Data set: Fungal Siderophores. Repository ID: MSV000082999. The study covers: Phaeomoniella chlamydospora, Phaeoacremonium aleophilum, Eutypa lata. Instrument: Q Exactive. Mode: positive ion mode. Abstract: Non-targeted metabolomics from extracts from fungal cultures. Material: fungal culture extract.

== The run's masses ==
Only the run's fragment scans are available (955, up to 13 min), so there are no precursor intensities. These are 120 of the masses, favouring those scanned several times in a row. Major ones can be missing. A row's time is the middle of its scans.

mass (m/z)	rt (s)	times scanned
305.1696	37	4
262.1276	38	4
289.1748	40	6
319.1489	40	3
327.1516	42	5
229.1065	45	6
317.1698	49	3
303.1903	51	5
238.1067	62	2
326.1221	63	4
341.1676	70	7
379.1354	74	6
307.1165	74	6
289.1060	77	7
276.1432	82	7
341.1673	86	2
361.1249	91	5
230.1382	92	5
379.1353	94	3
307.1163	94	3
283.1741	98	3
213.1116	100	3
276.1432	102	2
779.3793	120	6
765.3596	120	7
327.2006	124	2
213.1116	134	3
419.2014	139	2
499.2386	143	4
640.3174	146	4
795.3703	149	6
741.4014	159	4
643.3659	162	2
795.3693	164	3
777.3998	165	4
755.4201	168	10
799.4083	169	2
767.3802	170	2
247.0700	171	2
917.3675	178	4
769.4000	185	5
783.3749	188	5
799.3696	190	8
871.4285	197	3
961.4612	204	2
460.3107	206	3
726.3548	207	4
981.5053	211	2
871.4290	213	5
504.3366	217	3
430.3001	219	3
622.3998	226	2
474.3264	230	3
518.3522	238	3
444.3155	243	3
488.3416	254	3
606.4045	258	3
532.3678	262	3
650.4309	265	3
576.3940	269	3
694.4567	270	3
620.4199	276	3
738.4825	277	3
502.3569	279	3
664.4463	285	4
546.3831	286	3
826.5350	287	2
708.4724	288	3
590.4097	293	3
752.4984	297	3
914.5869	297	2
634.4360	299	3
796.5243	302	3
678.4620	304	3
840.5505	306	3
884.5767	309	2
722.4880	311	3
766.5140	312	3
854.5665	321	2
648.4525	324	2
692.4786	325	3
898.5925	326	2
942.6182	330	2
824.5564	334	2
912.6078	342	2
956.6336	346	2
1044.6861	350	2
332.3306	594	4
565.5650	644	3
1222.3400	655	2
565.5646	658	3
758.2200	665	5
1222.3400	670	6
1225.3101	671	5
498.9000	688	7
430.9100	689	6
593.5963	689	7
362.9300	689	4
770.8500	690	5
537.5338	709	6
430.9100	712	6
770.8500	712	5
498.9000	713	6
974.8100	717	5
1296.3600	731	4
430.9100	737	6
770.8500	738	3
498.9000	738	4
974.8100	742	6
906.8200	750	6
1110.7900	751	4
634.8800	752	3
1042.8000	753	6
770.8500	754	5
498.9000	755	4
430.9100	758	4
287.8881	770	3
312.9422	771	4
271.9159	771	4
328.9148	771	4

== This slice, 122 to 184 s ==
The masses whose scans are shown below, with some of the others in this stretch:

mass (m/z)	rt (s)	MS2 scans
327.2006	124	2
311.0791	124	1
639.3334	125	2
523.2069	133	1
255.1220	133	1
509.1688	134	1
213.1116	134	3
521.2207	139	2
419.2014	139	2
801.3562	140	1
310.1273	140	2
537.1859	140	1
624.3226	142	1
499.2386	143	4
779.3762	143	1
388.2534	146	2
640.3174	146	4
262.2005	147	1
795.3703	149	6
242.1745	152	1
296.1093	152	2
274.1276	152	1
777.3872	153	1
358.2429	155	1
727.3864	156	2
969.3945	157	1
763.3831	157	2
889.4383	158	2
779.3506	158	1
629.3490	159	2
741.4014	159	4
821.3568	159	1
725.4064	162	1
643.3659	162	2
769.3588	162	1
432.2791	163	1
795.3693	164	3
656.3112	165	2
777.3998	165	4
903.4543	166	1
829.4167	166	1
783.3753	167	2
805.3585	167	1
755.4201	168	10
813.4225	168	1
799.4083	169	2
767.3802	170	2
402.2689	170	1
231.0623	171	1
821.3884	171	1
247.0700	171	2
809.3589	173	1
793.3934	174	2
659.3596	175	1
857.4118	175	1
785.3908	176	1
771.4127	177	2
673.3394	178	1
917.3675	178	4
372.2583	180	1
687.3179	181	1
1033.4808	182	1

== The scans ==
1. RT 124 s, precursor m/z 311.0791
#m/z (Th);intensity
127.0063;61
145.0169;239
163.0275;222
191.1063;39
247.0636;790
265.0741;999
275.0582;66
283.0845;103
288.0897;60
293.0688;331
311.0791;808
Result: Neutral losses: H2O to 293.0688, CO to 283.0845, CH2O2 to 265.0741, CH2O2 + H2O to 247.0636.

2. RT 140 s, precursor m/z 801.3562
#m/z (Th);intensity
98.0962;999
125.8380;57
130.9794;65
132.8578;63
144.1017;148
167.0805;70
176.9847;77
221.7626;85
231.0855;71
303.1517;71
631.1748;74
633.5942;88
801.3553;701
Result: Small ions: 144.1017 C7H14NO2+, 98.0962 C6H12N+.

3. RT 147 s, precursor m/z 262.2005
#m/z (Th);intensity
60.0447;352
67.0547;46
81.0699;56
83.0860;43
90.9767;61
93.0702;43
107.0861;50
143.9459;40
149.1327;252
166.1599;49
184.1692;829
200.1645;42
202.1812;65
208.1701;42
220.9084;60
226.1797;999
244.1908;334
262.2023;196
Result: C13H28NO4+; most likely C13H27NO4 as [M+H]+. No structure assigned. (p = 0.97)

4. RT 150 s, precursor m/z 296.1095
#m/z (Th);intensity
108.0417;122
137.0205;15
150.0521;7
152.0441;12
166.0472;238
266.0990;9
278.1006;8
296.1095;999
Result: Ion formula C12H19NNaO6+; adduct and structure open. Another ion of the same compound would help confirm this. (p = 0.95)

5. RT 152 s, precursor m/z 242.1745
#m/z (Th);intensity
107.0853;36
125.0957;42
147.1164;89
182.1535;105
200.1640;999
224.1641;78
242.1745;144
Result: C13H24NO3+; most likely C13H23NO3 as [M+H]+. No structure assigned. (p = 0.87)

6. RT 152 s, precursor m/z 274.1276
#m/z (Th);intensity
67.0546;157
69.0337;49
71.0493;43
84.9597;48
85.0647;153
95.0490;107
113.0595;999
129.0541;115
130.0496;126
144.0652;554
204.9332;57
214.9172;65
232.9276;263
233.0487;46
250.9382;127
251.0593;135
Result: Ion formula C12H20NO6+; adduct and structure open. (p = 0.97)

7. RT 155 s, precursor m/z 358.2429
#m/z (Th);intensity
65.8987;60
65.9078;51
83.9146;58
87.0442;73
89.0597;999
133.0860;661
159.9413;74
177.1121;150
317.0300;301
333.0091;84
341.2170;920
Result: C15H36NO8+; most likely C15H32O8 as [M+NH4]+. No structure assigned. (p = 0.95)

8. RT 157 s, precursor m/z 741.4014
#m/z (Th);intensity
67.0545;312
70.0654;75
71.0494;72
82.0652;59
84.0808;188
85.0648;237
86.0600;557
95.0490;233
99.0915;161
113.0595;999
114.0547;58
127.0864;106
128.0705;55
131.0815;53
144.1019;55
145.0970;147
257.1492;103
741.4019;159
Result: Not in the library, but it fragments like desferricoprogen B (CC(=CC(=O)N(O)CCCC(N)C(=O)OCCC(C)=CC(=O)N(O)CCCC1NC(=O)C(CCCN(O)C(=O)C=C(C)CCO)NC1=O)CCO) offset by +14.0157 = +CH2. Likely C34H56N6O12, observed as [M+H]+. Most simply one more CH2 (methylated form or homolog), position undetermined.

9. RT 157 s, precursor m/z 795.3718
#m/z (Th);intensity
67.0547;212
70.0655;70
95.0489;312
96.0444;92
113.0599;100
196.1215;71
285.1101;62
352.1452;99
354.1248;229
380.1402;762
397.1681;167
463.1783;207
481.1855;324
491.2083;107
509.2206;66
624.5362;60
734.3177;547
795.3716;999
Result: Ion formula probably C34H56N6NaO14+. Another ion of the same compound would help confirm this. (p = 0.72)

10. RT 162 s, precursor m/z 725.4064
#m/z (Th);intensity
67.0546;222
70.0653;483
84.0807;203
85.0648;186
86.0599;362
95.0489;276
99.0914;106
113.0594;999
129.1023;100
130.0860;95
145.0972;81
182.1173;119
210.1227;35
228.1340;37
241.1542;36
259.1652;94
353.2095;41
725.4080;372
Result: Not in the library, but it fragments like desferricoprogen B (CC(=CC(=O)N(O)CCCC(N)C(=O)OCCC(C)=CC(=O)N(O)CCCC1NC(=O)C(CCCN(O)C(=O)C=C(C)CCO)NC1=O)CCO) offset by -1.9793 = +CH2 -O. Ion C34H57N6O11+, neutral C34H56N6O11. The link is tentative.

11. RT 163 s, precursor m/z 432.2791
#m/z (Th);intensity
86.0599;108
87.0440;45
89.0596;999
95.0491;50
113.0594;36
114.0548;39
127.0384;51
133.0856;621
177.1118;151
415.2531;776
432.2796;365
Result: Neutral losses: NH3 to 415.2531. [M+NH4]+ of C18H38O10, probably Nonaethylene glycol, OCCOCCOCCOCCOCCOCCOCCOCCOCCO. (p = 0.86).
Chance of each structure for C18H38O10 [M+NH4]+: Nonaethylene glycol, OCCOCCOCCOCCOCCOCCOCCOCCOCCO: 0.86; other: 0.14

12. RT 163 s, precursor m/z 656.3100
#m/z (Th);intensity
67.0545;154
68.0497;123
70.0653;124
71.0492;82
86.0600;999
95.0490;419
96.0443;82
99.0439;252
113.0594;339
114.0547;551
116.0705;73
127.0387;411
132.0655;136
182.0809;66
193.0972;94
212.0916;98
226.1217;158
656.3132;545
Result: Formula only (level 4): C28H49NO16, [M+H]+.

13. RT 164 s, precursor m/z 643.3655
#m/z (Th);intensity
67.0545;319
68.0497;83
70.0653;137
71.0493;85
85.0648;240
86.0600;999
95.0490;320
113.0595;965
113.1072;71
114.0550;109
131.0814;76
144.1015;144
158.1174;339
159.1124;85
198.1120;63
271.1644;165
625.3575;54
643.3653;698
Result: Small ions: 158.1174 C8H16NO2+, 113.0595 C6H9O2+, 95.0490 C6H7O+, 86.0600 C4H8NO+, 67.0545 C5H7+. Tentative formulas, best first: C29H51N6O10+, score 0.16.

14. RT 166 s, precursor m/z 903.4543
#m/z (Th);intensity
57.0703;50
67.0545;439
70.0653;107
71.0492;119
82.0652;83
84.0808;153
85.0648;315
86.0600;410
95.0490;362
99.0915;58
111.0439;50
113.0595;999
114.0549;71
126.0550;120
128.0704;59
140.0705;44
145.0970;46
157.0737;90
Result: Small ions: 113.0595 C6H9O2+, 95.0490 C6H7O+, 86.0600 C4H8NO+, 85.0648 C5H9O+, 67.0545 C5H7+.

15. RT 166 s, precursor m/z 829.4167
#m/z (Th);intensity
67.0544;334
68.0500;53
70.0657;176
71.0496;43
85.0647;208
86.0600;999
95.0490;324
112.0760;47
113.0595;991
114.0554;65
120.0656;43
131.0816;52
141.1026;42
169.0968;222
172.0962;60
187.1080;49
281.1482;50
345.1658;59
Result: Small ions: 169.0968 C8H13N2O2+, 113.0595 C6H9O2+, 95.0490 C6H7O+, 86.0600 C4H8NO+, 67.0544 C5H7+.

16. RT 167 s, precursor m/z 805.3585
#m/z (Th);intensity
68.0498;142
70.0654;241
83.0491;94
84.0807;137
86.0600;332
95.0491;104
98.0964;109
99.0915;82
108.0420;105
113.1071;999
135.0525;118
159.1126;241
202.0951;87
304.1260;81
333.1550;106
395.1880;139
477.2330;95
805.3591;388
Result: Small ions: 159.1126 C7H15N2O2+, 113.1071 C6H13N2+, 86.0600 C4H8NO+, 70.0654 C4H8N+, 68.0498 C4H6N+. Possible markers: 70.0654 (proline immonium).

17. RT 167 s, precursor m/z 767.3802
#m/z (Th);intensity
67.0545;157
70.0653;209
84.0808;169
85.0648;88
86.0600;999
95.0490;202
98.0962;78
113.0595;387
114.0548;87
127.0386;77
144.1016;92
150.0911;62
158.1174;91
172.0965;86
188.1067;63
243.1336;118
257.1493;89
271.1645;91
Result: Assigned ions: 113.0595 C6H9O2+, 95.0490 C6H7O+, 86.0600 C4H8NO+, 70.0653 C4H8N+. Ion formula probably C35H55N6O13+. (p = 0.77)

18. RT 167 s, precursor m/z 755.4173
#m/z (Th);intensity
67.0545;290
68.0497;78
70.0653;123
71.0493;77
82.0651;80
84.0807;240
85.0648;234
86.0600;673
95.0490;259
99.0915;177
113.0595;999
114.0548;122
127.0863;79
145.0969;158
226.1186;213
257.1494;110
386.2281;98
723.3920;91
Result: Small ions: 113.0595 C6H9O2+, 95.0490 C6H7O+, 86.0600 C4H8NO+, 84.0807 C5H10N+, 67.0545 C5H7+. Possible markers: 84.0807 (lysine or pipecolate immonium). Tentative formulas, best first: C35H59N6O12+, score 0.09.

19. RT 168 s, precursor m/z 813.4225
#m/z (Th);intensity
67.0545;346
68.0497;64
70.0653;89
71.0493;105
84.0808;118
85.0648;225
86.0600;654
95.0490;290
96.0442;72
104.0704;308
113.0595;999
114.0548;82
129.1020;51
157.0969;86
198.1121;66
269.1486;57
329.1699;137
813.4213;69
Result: Small ions: 113.0595 C6H9O2+, 104.0704 C4H10NO2+, 95.0490 C6H7O+, 86.0600 C4H8NO+, 67.0545 C5H7+.

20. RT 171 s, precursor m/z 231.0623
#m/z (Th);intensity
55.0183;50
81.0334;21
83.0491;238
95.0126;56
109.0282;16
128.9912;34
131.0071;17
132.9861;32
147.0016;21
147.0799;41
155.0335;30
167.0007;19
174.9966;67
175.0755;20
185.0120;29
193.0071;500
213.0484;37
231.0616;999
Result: Ion formula C11H12NaO4+; adduct and structure open. Another ion of the same compound would help confirm this.

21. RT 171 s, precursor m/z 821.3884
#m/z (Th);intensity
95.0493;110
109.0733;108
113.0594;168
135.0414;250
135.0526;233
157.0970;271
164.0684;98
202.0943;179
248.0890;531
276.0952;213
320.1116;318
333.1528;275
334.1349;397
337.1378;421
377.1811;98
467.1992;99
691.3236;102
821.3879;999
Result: Small ions: 157.0970 C7H13N2O2+, 113.0594 C6H9O2+, 95.0493 C6H7O+.

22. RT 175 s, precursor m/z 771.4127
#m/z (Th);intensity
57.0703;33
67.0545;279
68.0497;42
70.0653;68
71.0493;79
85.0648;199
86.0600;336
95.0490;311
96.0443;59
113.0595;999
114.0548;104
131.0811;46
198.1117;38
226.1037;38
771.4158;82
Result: Ion formula C35H59N6O13+; adduct and structure open. (p = 0.99)

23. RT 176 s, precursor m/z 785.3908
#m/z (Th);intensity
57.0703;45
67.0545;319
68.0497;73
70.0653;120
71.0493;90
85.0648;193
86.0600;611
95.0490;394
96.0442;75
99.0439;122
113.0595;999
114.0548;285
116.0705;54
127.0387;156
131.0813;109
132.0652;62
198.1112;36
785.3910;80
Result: Ion formula C35H57N6O14+; adduct and structure open. (p = 0.99)

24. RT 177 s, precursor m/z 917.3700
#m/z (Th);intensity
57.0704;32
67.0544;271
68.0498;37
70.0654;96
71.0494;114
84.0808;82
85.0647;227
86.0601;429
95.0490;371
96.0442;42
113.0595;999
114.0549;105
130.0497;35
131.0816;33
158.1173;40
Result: Small ions: 113.0595 C6H9O2+, 95.0490 C6H7O+, 86.0601 C4H8NO+, 85.0647 C5H9O+, 67.0544 C5H7+.

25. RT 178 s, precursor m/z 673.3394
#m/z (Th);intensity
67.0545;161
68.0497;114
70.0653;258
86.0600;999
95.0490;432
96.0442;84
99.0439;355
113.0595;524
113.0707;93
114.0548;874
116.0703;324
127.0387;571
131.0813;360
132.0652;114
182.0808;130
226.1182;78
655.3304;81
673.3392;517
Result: C29H49N6O12+; most likely C29H48N6O12 as [M+H]+. No structure assigned. (p = 0.98) Class: Carboxylic acids and derivatives.

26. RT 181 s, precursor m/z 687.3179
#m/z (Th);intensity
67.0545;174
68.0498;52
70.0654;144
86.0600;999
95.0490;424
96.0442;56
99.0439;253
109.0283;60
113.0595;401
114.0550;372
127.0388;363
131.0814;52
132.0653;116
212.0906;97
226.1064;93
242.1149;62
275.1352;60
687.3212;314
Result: Ion formula probably C29H47N6O13+. (p = 0.56)

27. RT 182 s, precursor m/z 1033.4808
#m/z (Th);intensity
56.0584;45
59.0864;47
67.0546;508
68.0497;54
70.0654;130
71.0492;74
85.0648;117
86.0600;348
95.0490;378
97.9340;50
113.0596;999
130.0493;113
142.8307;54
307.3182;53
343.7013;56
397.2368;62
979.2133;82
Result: Small ions: 113.0596 C6H9O2+, 95.0490 C6H7O+, 86.0600 C4H8NO+, 70.0654 C4H8N+, 67.0546 C5H7+.

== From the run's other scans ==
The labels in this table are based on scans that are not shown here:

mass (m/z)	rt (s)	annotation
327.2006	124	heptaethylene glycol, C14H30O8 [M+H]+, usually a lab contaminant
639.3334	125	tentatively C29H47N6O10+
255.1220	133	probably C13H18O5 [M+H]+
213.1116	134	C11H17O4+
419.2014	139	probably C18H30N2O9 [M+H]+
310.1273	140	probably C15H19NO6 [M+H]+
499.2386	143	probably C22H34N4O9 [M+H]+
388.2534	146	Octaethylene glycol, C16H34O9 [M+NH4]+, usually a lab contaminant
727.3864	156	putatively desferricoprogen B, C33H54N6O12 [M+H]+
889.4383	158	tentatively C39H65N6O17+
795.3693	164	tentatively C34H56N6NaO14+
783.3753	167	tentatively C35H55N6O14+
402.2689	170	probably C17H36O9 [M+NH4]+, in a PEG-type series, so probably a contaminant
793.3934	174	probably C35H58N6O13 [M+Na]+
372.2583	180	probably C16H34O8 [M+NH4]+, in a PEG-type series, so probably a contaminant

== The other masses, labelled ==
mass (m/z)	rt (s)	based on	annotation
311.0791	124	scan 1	unassigned
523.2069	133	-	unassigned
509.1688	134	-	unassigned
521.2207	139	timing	probably [M+Na]+ of the molecule that gives 499.2386 (C22H34N4O9)
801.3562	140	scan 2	unassigned
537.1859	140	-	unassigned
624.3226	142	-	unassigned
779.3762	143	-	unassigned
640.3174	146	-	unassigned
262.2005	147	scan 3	probably C13H27NO4 [M+H]+
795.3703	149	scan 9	tentatively C34H56N6NaO14+
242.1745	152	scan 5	probably C13H23NO3 [M+H]+
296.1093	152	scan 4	probably C12H19NNaO6+
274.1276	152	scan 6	C12H20NO6+
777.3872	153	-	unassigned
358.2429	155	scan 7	probably C15H32O8 [M+NH4]+, in a PEG-type series, so probably a contaminant
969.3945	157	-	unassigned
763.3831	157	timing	probably [M+Na]+ of the molecule that gives 741.4014 (C34H56N6O12)
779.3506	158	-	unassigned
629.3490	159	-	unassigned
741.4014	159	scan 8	probably C34H56N6O12 [M+H]+
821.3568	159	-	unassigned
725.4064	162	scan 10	C34H57N6O11+
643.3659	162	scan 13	unassigned
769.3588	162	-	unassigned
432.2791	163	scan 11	likely Nonaethylene glycol, C18H38O10 [M+NH4]+, usually a lab contaminant
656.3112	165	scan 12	probably C28H49NO16 [M+H]+
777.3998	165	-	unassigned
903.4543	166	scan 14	unassigned
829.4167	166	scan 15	unassigned
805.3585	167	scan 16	unassigned
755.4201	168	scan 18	unassigned
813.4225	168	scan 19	unassigned
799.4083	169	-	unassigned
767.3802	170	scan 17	tentatively C35H55N6O13+
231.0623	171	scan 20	probably C11H12NaO4+
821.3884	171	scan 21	unassigned
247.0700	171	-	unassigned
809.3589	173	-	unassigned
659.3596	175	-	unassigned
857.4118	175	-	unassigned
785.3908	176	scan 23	C35H57N6O14+
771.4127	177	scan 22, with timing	probably [M+H]+ of the molecule that gives 793.3934 (C35H58N6O13)
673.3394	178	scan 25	probably C29H48N6O12 [M+H]+
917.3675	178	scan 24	unassigned
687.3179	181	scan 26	tentatively C29H47N6O13+
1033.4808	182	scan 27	unassigned

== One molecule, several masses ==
- At 143 s, 2 masses probably come from one molecule, C22H34N4O9: 499.2386 [M+H]+ and 521.2207 [M+Na]+.
- At 159 s, 2 masses probably come from one molecule, C34H56N6O12: 741.4014 [M+H]+ and 763.3831 [M+Na]+.
- At 174 s, 2 masses probably come from one molecule, C35H58N6O13: 793.3934 [M+Na]+ and 771.4127 [M+H]+.